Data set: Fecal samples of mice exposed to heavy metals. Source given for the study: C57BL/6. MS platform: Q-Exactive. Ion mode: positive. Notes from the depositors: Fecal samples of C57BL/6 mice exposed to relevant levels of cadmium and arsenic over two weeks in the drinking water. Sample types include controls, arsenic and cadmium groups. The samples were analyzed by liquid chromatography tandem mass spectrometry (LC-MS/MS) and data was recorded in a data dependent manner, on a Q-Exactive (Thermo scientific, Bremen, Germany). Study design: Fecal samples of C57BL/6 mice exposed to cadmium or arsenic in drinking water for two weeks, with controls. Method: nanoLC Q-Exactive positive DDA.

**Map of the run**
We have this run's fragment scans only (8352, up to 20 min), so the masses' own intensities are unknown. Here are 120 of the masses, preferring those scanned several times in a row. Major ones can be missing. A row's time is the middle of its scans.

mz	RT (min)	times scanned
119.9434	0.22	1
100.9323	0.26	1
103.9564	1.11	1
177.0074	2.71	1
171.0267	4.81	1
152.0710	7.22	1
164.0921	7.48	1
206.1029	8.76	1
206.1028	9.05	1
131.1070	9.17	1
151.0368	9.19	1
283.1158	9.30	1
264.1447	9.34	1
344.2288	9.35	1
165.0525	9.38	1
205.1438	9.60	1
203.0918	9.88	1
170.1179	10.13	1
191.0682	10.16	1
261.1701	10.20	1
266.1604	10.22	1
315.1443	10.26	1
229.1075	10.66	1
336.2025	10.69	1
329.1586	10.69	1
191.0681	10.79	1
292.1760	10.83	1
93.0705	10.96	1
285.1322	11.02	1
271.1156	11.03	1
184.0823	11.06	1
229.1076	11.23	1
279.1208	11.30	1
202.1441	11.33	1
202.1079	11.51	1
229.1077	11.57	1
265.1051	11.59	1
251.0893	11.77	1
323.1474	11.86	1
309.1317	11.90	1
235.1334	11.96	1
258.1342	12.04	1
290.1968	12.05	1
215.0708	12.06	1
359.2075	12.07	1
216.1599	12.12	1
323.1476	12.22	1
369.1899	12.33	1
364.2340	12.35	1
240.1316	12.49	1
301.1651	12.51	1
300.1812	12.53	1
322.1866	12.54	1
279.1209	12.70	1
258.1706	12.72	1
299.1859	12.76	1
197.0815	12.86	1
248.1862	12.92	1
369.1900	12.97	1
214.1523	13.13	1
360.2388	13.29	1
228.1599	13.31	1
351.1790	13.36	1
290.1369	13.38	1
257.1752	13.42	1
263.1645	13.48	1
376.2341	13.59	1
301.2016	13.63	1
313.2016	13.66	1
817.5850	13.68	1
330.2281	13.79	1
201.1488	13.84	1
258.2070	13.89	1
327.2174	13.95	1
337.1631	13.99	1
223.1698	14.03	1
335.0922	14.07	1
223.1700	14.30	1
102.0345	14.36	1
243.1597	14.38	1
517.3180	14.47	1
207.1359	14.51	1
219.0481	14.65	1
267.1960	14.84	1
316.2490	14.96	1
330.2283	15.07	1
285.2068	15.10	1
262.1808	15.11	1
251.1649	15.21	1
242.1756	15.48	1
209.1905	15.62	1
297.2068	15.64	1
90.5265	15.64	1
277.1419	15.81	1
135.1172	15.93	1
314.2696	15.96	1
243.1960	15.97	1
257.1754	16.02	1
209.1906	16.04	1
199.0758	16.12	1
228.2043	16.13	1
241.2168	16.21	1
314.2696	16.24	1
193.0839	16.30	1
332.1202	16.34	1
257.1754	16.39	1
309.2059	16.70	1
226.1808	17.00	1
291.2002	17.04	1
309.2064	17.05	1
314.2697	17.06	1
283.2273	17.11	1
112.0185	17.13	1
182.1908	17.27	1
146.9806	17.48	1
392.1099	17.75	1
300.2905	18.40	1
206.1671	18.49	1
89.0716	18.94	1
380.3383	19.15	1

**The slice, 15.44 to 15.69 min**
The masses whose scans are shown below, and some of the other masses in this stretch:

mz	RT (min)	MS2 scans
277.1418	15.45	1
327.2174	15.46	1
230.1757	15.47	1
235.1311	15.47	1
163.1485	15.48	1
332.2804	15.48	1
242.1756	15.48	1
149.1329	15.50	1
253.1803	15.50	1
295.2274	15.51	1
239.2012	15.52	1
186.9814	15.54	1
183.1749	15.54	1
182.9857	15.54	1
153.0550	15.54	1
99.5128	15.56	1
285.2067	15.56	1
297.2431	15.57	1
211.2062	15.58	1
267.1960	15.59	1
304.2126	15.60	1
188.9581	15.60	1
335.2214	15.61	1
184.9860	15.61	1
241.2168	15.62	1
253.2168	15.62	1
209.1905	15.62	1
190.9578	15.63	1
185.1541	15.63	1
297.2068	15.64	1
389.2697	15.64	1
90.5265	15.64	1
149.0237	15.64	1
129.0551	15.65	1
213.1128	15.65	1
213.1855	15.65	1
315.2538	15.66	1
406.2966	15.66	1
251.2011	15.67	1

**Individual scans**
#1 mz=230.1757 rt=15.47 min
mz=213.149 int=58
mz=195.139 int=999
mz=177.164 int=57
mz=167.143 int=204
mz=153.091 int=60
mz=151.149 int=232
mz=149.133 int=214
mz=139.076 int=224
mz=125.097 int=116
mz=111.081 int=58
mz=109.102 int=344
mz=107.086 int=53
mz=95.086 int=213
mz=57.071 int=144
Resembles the [M+NH4]+ spectrum of 2-((1S)-1-Hydroxypentyl)-4-methoxy-2,3-dihydropyran-6-one (CCCCC(O)C1CC(OC)=CC(=O)O1, m/z 232.1543); the precursor differs by +CH2 -O. Likely C12H20O3, observed as [M+NH4]+. The formula is firmer than the structure.
Peak assignments:
95.086: C7H11+
107.086: C8H11+
109.102: C8H13+
111.081: C7H11O+
149.133: C11H17+
151.149: C11H19+
167.143: C11H19O+
195.139: C12H19O2+
213.149: C12H21O3+

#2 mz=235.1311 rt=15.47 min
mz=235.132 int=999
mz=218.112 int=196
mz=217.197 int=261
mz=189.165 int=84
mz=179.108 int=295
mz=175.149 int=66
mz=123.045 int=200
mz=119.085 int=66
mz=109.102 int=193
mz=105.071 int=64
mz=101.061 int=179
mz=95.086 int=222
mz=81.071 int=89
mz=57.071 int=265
Elutes with scan 1, and together they fit one molecule, C12H20O3, as [M+NH4]+ there and [M+Na]+ here. The ion is then C12H20NaO3+.
Peak assignments:
57.071: C4H9+
81.071: C6H9+
95.086: C7H11+
101.061: C5H9O2+
105.071: C8H9+
109.102: C8H13+
119.085: C9H11+
123.045: C7H7O2+
179.108: C11H15O2+
235.132: C12H20NaO3+ precursor

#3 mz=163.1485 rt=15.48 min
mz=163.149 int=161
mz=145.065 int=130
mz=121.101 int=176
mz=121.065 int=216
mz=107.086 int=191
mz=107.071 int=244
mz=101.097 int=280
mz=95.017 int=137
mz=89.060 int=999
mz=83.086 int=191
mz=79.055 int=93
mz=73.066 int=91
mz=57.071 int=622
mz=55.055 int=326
Best ion formula, uncertain: C12H19+. Possibly formed in the source.

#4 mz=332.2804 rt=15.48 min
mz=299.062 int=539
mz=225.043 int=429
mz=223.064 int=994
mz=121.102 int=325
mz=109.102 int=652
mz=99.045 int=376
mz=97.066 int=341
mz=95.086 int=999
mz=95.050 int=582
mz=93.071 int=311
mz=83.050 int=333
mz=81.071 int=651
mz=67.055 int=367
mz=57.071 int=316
Likely formula C18H34O4 ([M+NH4]+, ion C18H38NO4+). (p = 0.94).
Peak assignments:
57.071: C4H9+
67.055: C5H7+
81.071: C6H9+
83.050: C5H7O+
93.071: C7H9+
95.050: C6H7O+
95.086: C7H11+
97.066: C6H9O+
99.045: C5H7O2+
109.102: C8H13+
121.102: C9H13+

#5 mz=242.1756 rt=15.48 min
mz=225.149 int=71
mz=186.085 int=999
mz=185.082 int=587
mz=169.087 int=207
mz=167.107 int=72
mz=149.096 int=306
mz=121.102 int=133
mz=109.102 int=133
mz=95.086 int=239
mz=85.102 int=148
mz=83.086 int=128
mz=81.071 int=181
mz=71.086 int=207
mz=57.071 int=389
Likely formula C13H20O3 ([M+NH4]+, ion C13H24NO3+). (p = 0.91).
Peak assignments:
57.071: C4H9+
71.086: C5H11+
81.071: C6H9+
83.086: C6H11+
85.102: C6H13+
95.086: C7H11+
109.102: C8H13+
121.102: C9H13+
149.096: C10H13O+
167.107: C10H15O2+
169.087: C9H13O3+
225.149: C13H21O3+

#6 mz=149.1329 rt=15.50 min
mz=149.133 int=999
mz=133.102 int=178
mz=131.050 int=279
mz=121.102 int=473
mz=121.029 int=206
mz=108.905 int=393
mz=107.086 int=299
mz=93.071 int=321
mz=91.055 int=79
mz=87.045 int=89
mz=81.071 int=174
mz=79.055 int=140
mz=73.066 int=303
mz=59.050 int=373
Ion formula C11H17+; adduct and structure open.

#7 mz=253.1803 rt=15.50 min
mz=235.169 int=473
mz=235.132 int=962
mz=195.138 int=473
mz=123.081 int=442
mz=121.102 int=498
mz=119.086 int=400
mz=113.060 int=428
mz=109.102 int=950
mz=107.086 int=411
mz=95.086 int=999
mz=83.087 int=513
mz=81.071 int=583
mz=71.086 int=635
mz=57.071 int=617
Ion formula C15H25O3+; adduct and structure open. (p = 0.99).
Peak assignments:
57.071: C4H9+
71.086: C5H11+
81.071: C6H9+
83.087: C6H11+
95.086: C7H11+
107.086: C8H11+
109.102: C8H13+
113.060: C6H9O2+
119.086: C9H11+
121.102: C9H13+
195.138: C12H19O2+
Chance of each structure for C15H24O3 [M+H]+:
CCCCCCCCC(=O)OC=CC=C(C)C=O (in silico), p=0.08
none of these, p=0.92

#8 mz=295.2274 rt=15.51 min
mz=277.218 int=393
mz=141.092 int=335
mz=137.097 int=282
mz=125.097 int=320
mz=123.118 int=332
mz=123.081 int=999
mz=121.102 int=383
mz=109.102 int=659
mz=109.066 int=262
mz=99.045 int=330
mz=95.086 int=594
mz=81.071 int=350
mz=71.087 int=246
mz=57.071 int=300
Ion formula C18H31O3+; adduct and structure open. (p = 1.00).
Peak assignments:
57.071: C4H9+
71.087: C5H11+
81.071: C6H9+
95.086: C7H11+
99.045: C5H7O2+
109.066: C7H9O+
109.102: C8H13+
121.102: C9H13+
123.118: C9H15+
125.097: C8H13O+
137.097: C9H13O+
141.092: C8H13O2+
277.218: C18H29O2+

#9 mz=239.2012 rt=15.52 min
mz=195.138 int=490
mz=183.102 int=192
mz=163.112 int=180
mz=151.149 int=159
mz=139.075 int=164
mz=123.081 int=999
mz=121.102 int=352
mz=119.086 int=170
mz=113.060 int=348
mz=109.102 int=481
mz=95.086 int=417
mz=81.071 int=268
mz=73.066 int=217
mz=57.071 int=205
Ion formula C15H27O2+; adduct and structure open. (p = 1.00).
Peak assignments:
57.071: C4H9+
73.066: C4H9O+
81.071: C6H9+
95.086: C7H11+
109.102: C8H13+
113.060: C6H9O2+
119.086: C9H11+
121.102: C9H13+
139.075: C8H11O2+
151.149: C11H19+
195.138: C12H19O2+

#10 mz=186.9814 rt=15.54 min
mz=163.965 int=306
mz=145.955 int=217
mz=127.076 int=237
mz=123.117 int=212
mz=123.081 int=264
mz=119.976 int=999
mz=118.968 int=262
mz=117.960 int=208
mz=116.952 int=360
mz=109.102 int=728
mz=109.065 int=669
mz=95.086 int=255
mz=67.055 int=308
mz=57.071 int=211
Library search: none. No formula scored well.

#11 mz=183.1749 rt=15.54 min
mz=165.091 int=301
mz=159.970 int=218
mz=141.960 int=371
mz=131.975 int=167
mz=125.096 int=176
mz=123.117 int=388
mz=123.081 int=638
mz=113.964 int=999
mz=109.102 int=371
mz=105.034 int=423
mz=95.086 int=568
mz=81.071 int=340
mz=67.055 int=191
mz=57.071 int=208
Likely formula C12H22O ([M+H]+, ion C12H23O+). Much of the strong signal is not assigned to this ion.

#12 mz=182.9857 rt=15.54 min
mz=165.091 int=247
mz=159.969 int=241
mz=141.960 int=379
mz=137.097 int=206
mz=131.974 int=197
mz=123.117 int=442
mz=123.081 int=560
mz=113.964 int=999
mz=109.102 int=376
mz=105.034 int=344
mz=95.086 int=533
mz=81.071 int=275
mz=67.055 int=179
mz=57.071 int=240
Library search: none. No formula scored well.

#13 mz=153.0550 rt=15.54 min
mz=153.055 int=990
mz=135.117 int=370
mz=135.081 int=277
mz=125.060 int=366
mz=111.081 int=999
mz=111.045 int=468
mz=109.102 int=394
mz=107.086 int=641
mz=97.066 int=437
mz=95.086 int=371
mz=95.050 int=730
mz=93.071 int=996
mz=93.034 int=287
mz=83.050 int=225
Ion formula C8H9O3+; adduct and structure open. (p = 1.00).
Peak assignments:
83.050: C5H7O+
93.034: C6H5O+
95.050: C6H7O+
97.066: C6H9O+
111.045: C6H7O2+
125.060: C7H9O2+
153.055: C8H9O3+ precursor

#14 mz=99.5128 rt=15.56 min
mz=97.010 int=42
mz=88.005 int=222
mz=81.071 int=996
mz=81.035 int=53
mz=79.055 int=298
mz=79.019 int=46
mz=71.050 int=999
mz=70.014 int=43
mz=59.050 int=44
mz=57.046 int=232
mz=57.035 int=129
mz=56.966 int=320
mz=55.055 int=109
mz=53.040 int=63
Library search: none. No formula scored well.

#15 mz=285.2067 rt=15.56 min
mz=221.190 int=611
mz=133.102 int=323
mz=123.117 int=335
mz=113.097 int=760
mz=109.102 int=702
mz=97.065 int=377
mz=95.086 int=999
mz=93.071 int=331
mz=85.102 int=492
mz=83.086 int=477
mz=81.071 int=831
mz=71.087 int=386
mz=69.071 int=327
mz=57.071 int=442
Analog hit: Nephromopsic acid | CCCCCCCCCCCCCC1OC(=O)C(C)C1C(=O)O | [M+H]+ | delta -42.0470 | -C3H6. Formula C16H28O4, [M+H]+. The scaffold is a hypothesis.
Peak assignments:
57.071: C4H9+
69.071: C5H9+
71.087: C5H11+
81.071: C6H9+
83.086: C6H11+
85.102: C6H13+
93.071: C7H9+
95.086: C7H11+
97.065: C6H9O+
109.102: C8H13+
123.117: C9H15+
133.102: C10H13+

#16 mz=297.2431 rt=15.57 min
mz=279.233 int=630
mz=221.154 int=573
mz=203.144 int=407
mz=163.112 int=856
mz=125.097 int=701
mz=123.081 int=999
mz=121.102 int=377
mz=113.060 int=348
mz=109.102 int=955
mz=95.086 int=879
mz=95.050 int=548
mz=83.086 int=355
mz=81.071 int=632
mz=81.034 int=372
Likely formula C18H32O3 ([M+H]+, ion C18H33O3+). (p = 0.75).
Peak assignments:
81.034: C5H5O+
81.071: C6H9+
83.086: C6H11+
95.050: C6H7O+
95.086: C7H11+
109.102: C8H13+
113.060: C6H9O2+
121.102: C9H13+
125.097: C8H13O+
163.112: C11H15O+
279.233: C18H31O2+

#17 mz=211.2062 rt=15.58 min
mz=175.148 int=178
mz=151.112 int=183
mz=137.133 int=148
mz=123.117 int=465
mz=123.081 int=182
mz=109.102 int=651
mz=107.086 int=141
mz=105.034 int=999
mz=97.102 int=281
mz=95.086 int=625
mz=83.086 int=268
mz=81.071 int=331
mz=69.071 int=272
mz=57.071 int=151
Likely formula C14H26O ([M+H]+, ion C14H27O+). (p = 0.94).
Peak assignments:
57.071: C4H9+
69.071: C5H9+
81.071: C6H9+
83.086: C6H11+
95.086: C7H11+
97.102: C7H13+
107.086: C8H11+
109.102: C8H13+
123.117: C9H15+
137.133: C10H17+

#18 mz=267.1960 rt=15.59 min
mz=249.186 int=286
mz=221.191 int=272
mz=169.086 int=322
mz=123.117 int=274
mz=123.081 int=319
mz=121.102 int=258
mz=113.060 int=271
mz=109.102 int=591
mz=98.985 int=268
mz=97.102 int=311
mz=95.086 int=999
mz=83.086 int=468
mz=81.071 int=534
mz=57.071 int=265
Appears at about the same time as scan 15, and the two masses fit one molecule, C16H28O4, as [M+H]+ there and [M+H-H2O]+ here. So this ion is probably C16H27O3+.
Peak assignments:
57.071: C4H9+
81.071: C6H9+
83.086: C6H11+
95.086: C7H11+
97.102: C7H13+
109.102: C8H13+
121.102: C9H13+
123.117: C9H15+
249.186: C16H25O2+

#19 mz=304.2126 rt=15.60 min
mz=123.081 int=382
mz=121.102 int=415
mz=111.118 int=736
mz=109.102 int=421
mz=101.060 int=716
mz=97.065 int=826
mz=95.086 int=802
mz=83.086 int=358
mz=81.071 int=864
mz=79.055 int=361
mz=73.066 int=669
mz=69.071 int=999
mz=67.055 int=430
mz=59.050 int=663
Likely formula C15H26O5 ([M+NH4]+, ion C15H30NO5+). (p = 0.81).
Peak assignments:
59.050: C3H7O+
67.055: C5H7+
69.071: C5H9+
73.066: C4H9O+
79.055: C6H7+
81.071: C6H9+
83.086: C6H11+
95.086: C7H11+
97.065: C6H9O+
101.060: C5H9O2+
109.102: C8H13+
111.118: C8H15+
121.102: C9H13+

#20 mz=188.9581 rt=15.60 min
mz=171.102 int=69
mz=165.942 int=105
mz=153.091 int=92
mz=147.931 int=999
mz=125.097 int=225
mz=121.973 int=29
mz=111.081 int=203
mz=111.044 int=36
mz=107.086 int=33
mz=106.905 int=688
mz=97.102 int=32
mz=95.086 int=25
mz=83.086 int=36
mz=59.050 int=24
Likely inorganic or metal-containing ion. (p = 0.80)

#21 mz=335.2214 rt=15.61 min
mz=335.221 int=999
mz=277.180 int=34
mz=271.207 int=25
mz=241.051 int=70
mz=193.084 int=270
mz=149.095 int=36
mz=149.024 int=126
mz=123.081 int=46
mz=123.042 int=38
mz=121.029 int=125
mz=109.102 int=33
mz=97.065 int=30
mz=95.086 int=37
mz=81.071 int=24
Likely formula C18H32O4 ([M+Na]+, ion C18H32NaO4+). (p = 0.71).
Peak assignments:
81.071: C6H9+
95.086: C7H11+
97.065: C6H9O+
109.102: C8H13+
121.029: C7H5O2+
123.042: C5H8NaO2+
149.095: C8H14NaO+
193.084: C9H14NaO3+
335.221: C18H32NaO4+ precursor

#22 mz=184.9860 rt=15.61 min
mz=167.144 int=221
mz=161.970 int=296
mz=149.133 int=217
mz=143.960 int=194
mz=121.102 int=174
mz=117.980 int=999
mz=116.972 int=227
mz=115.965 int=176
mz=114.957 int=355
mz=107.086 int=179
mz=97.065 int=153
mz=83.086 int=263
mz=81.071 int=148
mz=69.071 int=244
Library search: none. No formula scored well.

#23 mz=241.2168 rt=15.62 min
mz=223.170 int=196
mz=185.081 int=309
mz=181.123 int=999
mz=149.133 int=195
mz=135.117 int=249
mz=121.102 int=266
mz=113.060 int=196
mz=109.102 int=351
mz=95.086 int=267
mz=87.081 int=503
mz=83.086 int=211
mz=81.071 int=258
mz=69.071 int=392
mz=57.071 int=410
Likely formula C15H28O2 ([M+H]+, ion C15H29O2+). (p = 0.94).
Peak assignments:
57.071: C4H9+
69.071: C5H9+
81.071: C6H9+
83.086: C6H11+
87.081: C5H11O+
95.086: C7H11+
109.102: C8H13+
113.060: C6H9O2+
121.102: C9H13+

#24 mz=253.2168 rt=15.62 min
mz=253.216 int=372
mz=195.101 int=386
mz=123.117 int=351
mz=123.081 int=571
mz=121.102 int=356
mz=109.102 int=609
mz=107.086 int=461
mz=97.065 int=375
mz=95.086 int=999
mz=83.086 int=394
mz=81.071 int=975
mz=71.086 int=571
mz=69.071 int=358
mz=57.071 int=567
Ion formula C16H29O2+; adduct and structure open. (p = 1.00).
Peak assignments:
57.071: C4H9+
69.071: C5H9+
71.086: C5H11+
81.071: C6H9+
83.086: C6H11+
95.086: C7H11+
97.065: C6H9O+
107.086: C8H11+
109.102: C8H13+
121.102: C9H13+
123.117: C9H15+
253.216: C16H29O2+ precursor

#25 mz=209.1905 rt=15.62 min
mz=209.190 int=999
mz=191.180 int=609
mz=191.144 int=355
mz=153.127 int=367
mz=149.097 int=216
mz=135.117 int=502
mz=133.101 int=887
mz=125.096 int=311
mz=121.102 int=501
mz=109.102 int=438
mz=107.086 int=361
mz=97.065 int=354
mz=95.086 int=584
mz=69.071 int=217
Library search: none. Tentative formulas, best first: C14H25O+, score 0.93. If C14H25O+: assigned ions: 191.180 C14H23+, 153.127 C10H17O+, 135.117 C10H15+, 125.096 C8H13O+, 121.102 C9H13+, 109.102 C8H13+, 107.086 C8H11+, 97.065 C6H9O+, 95.086 C7H11+, 69.071 C5H9+. Mass differences fit H2O to 191.180, C4H8 to 153.127.

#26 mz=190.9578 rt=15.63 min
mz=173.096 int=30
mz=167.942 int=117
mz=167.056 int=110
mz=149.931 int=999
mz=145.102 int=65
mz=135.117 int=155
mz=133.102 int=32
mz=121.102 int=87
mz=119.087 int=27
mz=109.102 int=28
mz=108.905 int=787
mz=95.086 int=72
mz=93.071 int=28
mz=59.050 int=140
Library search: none. No formula scored well.

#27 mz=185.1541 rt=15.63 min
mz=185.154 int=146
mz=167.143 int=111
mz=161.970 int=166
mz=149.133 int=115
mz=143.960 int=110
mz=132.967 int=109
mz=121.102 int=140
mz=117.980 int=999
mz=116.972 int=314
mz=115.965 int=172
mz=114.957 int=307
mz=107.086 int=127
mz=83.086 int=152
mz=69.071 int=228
Likely formula C11H20O2 ([M+H]+, ion C11H21O2+). Much of the strong signal is not assigned to this ion.

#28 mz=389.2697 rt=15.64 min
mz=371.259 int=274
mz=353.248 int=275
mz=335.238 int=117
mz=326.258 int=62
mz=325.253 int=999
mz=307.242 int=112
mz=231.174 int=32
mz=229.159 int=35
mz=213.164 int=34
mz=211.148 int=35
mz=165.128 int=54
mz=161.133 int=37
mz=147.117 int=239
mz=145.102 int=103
Tentatively 3,12-Diketocholanic acid, CC(CCC(=O)O)C1CCC2C3CCC4CC(=O)CCC4(C)C3CC(=O)C12C (C24H36O4, [M+H]+). (p = 0.66). Likely class: Steroids and steroid derivatives.
Peak assignments:
145.102: C11H13+
147.117: C11H15+
165.128: C11H17O+
325.253: C23H33O+
335.238: C24H31O+
353.248: C24H33O2+
371.259: C24H35O3+
Chance of each structure for C24H36O4 [M+H]+:
3,12-Diketocholanic acid, CC(CCC(=O)O)C1CCC2C3CCC4CC(=O)CCC4(C)C3CC(=O)C12C, p=0.66
3,7-Diketocholanic acid, CC(CCC(=O)O)C1CCC2C3C(=O)CC4CC(=O)CCC4(C)C3CCC12C, p=0.04
none of these, p=0.30

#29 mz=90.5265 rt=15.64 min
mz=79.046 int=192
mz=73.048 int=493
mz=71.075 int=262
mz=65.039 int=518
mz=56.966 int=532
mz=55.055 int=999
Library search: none. No formula scored well.

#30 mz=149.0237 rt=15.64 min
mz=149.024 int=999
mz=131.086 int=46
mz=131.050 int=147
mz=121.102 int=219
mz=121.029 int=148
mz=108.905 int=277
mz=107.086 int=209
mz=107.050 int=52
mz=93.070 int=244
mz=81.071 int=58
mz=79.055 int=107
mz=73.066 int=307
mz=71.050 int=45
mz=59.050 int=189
Ion formula C8H5O3+; adduct and structure open. A better scan would help confirm this.

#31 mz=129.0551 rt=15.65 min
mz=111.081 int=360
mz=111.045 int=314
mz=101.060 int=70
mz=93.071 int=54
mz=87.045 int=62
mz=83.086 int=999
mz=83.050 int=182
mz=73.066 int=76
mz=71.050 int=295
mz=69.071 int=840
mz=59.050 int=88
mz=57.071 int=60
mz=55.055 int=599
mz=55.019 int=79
Ion formula C6H9O3+; adduct and structure open. (p = 0.99).
Peak assignments:
55.019: C3H3O+
55.055: C4H7+
57.071: C4H9+
59.050: C3H7O+
71.050: C4H7O+
73.066: C4H9O+
83.050: C5H7O+
87.045: C4H7O2+
101.060: C5H9O2+
111.045: C6H7O2+

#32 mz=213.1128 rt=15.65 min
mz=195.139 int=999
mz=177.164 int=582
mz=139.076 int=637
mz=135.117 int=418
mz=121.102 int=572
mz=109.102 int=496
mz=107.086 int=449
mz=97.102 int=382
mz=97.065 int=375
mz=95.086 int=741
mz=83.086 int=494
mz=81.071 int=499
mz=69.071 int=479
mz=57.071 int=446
Likely formula C11H16O4 ([M+H]+, ion C11H17O4+). (p = 0.92).
Peak assignments:
57.071: C4H9+
69.071: C5H9+
81.071: C6H9+
83.086: C6H11+
95.086: C7H11+
97.065: C6H9O+
97.102: C7H13+
107.086: C8H11+
109.102: C8H13+
121.102: C9H13+
135.117: C10H15+
139.076: C8H11O2+

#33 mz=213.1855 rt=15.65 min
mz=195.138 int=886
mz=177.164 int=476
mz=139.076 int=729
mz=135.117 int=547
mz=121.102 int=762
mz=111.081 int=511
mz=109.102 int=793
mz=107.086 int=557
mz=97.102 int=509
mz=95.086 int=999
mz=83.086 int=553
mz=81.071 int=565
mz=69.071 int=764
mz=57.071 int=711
Likely formula C13H24O2 ([M+H]+, ion C13H25O2+). (p = 0.96).
Peak assignments:
57.071: C4H9+
69.071: C5H9+
81.071: C6H9+
83.086: C6H11+
95.086: C7H11+
97.102: C7H13+
107.086: C8H11+
109.102: C8H13+
111.081: C7H11O+
135.117: C10H15+
177.164: C13H21+

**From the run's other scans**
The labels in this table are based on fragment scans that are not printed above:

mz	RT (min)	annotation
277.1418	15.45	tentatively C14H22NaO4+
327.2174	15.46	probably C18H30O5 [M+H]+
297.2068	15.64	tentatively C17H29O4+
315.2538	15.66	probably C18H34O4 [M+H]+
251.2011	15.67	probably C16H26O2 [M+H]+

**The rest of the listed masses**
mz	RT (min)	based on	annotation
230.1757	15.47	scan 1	probably C12H20O3 [M+NH4]+
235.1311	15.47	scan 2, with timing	probably [M+Na]+ of the molecule that gives 230.1757 (C12H20O3)
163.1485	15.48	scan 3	tentatively C12H19+
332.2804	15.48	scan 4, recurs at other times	probably C18H34O4 [M+NH4]+ (perhaps background, or a peak's tail)
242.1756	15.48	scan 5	probably C13H20O3 [M+NH4]+
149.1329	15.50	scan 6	probably C11H17+
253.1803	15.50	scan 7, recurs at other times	C15H25O3+ (perhaps background, or a peak's tail)
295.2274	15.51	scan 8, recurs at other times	C18H31O3+ (perhaps background, or a peak's tail)
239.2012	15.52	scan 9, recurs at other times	C15H27O2+ (perhaps background, or a peak's tail)
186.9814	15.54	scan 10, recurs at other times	no label (perhaps background, or a peak's tail)
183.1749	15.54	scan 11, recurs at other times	probably C12H22O [M+H]+ (the spectrum may be mixed) (perhaps background, or a peak's tail)
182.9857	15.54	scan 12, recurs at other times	no label (perhaps background, or a peak's tail)
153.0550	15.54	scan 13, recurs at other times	C8H9O3+ (perhaps background, or a peak's tail)
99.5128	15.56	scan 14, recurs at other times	no label (perhaps background, or a peak's tail)
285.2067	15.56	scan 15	probably C16H28O4 [M+H]+
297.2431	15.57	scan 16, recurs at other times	probably C18H32O3 [M+H]+ (perhaps background, or a peak's tail)
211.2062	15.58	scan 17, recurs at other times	probably C14H26O [M+H]+ (perhaps background, or a peak's tail)
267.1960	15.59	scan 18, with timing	probably [M+H-H2O]+ of the molecule that gives 285.2067 (C16H28O4)
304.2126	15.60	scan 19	probably C15H26O5 [M+NH4]+
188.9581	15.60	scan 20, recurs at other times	probably an inorganic or metal-containing ion (perhaps background, or a peak's tail)
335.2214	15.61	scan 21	probably C18H32O4 [M+Na]+
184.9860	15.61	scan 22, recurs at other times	no label (perhaps background, or a peak's tail)
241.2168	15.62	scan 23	probably C15H28O2 [M+H]+
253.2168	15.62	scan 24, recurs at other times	C16H29O2+ (perhaps background, or a peak's tail)
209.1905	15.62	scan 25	no label
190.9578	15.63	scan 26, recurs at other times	no label (perhaps background, or a peak's tail)
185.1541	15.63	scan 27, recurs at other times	probably C11H20O2 [M+H]+ (the spectrum may be mixed) (perhaps background, or a peak's tail)
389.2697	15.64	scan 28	tentatively 3,12-Diketocholanic acid, C24H36O4 [M+H]+
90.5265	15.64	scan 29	no label
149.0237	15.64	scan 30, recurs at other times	probably C8H5O3+ (perhaps background, or a peak's tail)
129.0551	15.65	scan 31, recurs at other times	C6H9O3+ (perhaps background, or a peak's tail)
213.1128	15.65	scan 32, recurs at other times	probably C11H16O4 [M+H]+ (perhaps background, or a peak's tail)
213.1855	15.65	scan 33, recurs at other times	probably C13H24O2 [M+H]+ (perhaps background, or a peak's tail)
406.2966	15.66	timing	probably [M+NH4]+ of the molecule that gives 389.2697 (tentatively 3,12-Diketocholanic acid)

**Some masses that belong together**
- At 15.47 min, 2 masses probably come from one molecule, C12H20O3: 230.1757 [M+NH4]+ and 235.1311 [M+Na]+.
- At 15.56 min, 2 masses probably come from one molecule, C16H28O4: 285.2067 [M+H]+ and 267.1960 [M+H-H2O]+.
- At 15.64 min, 2 masses probably come from one molecule, tentatively 3,12-Diketocholanic acid (C24H36O4): 389.2697 [M+H]+ and 406.2966 [M+NH4]+.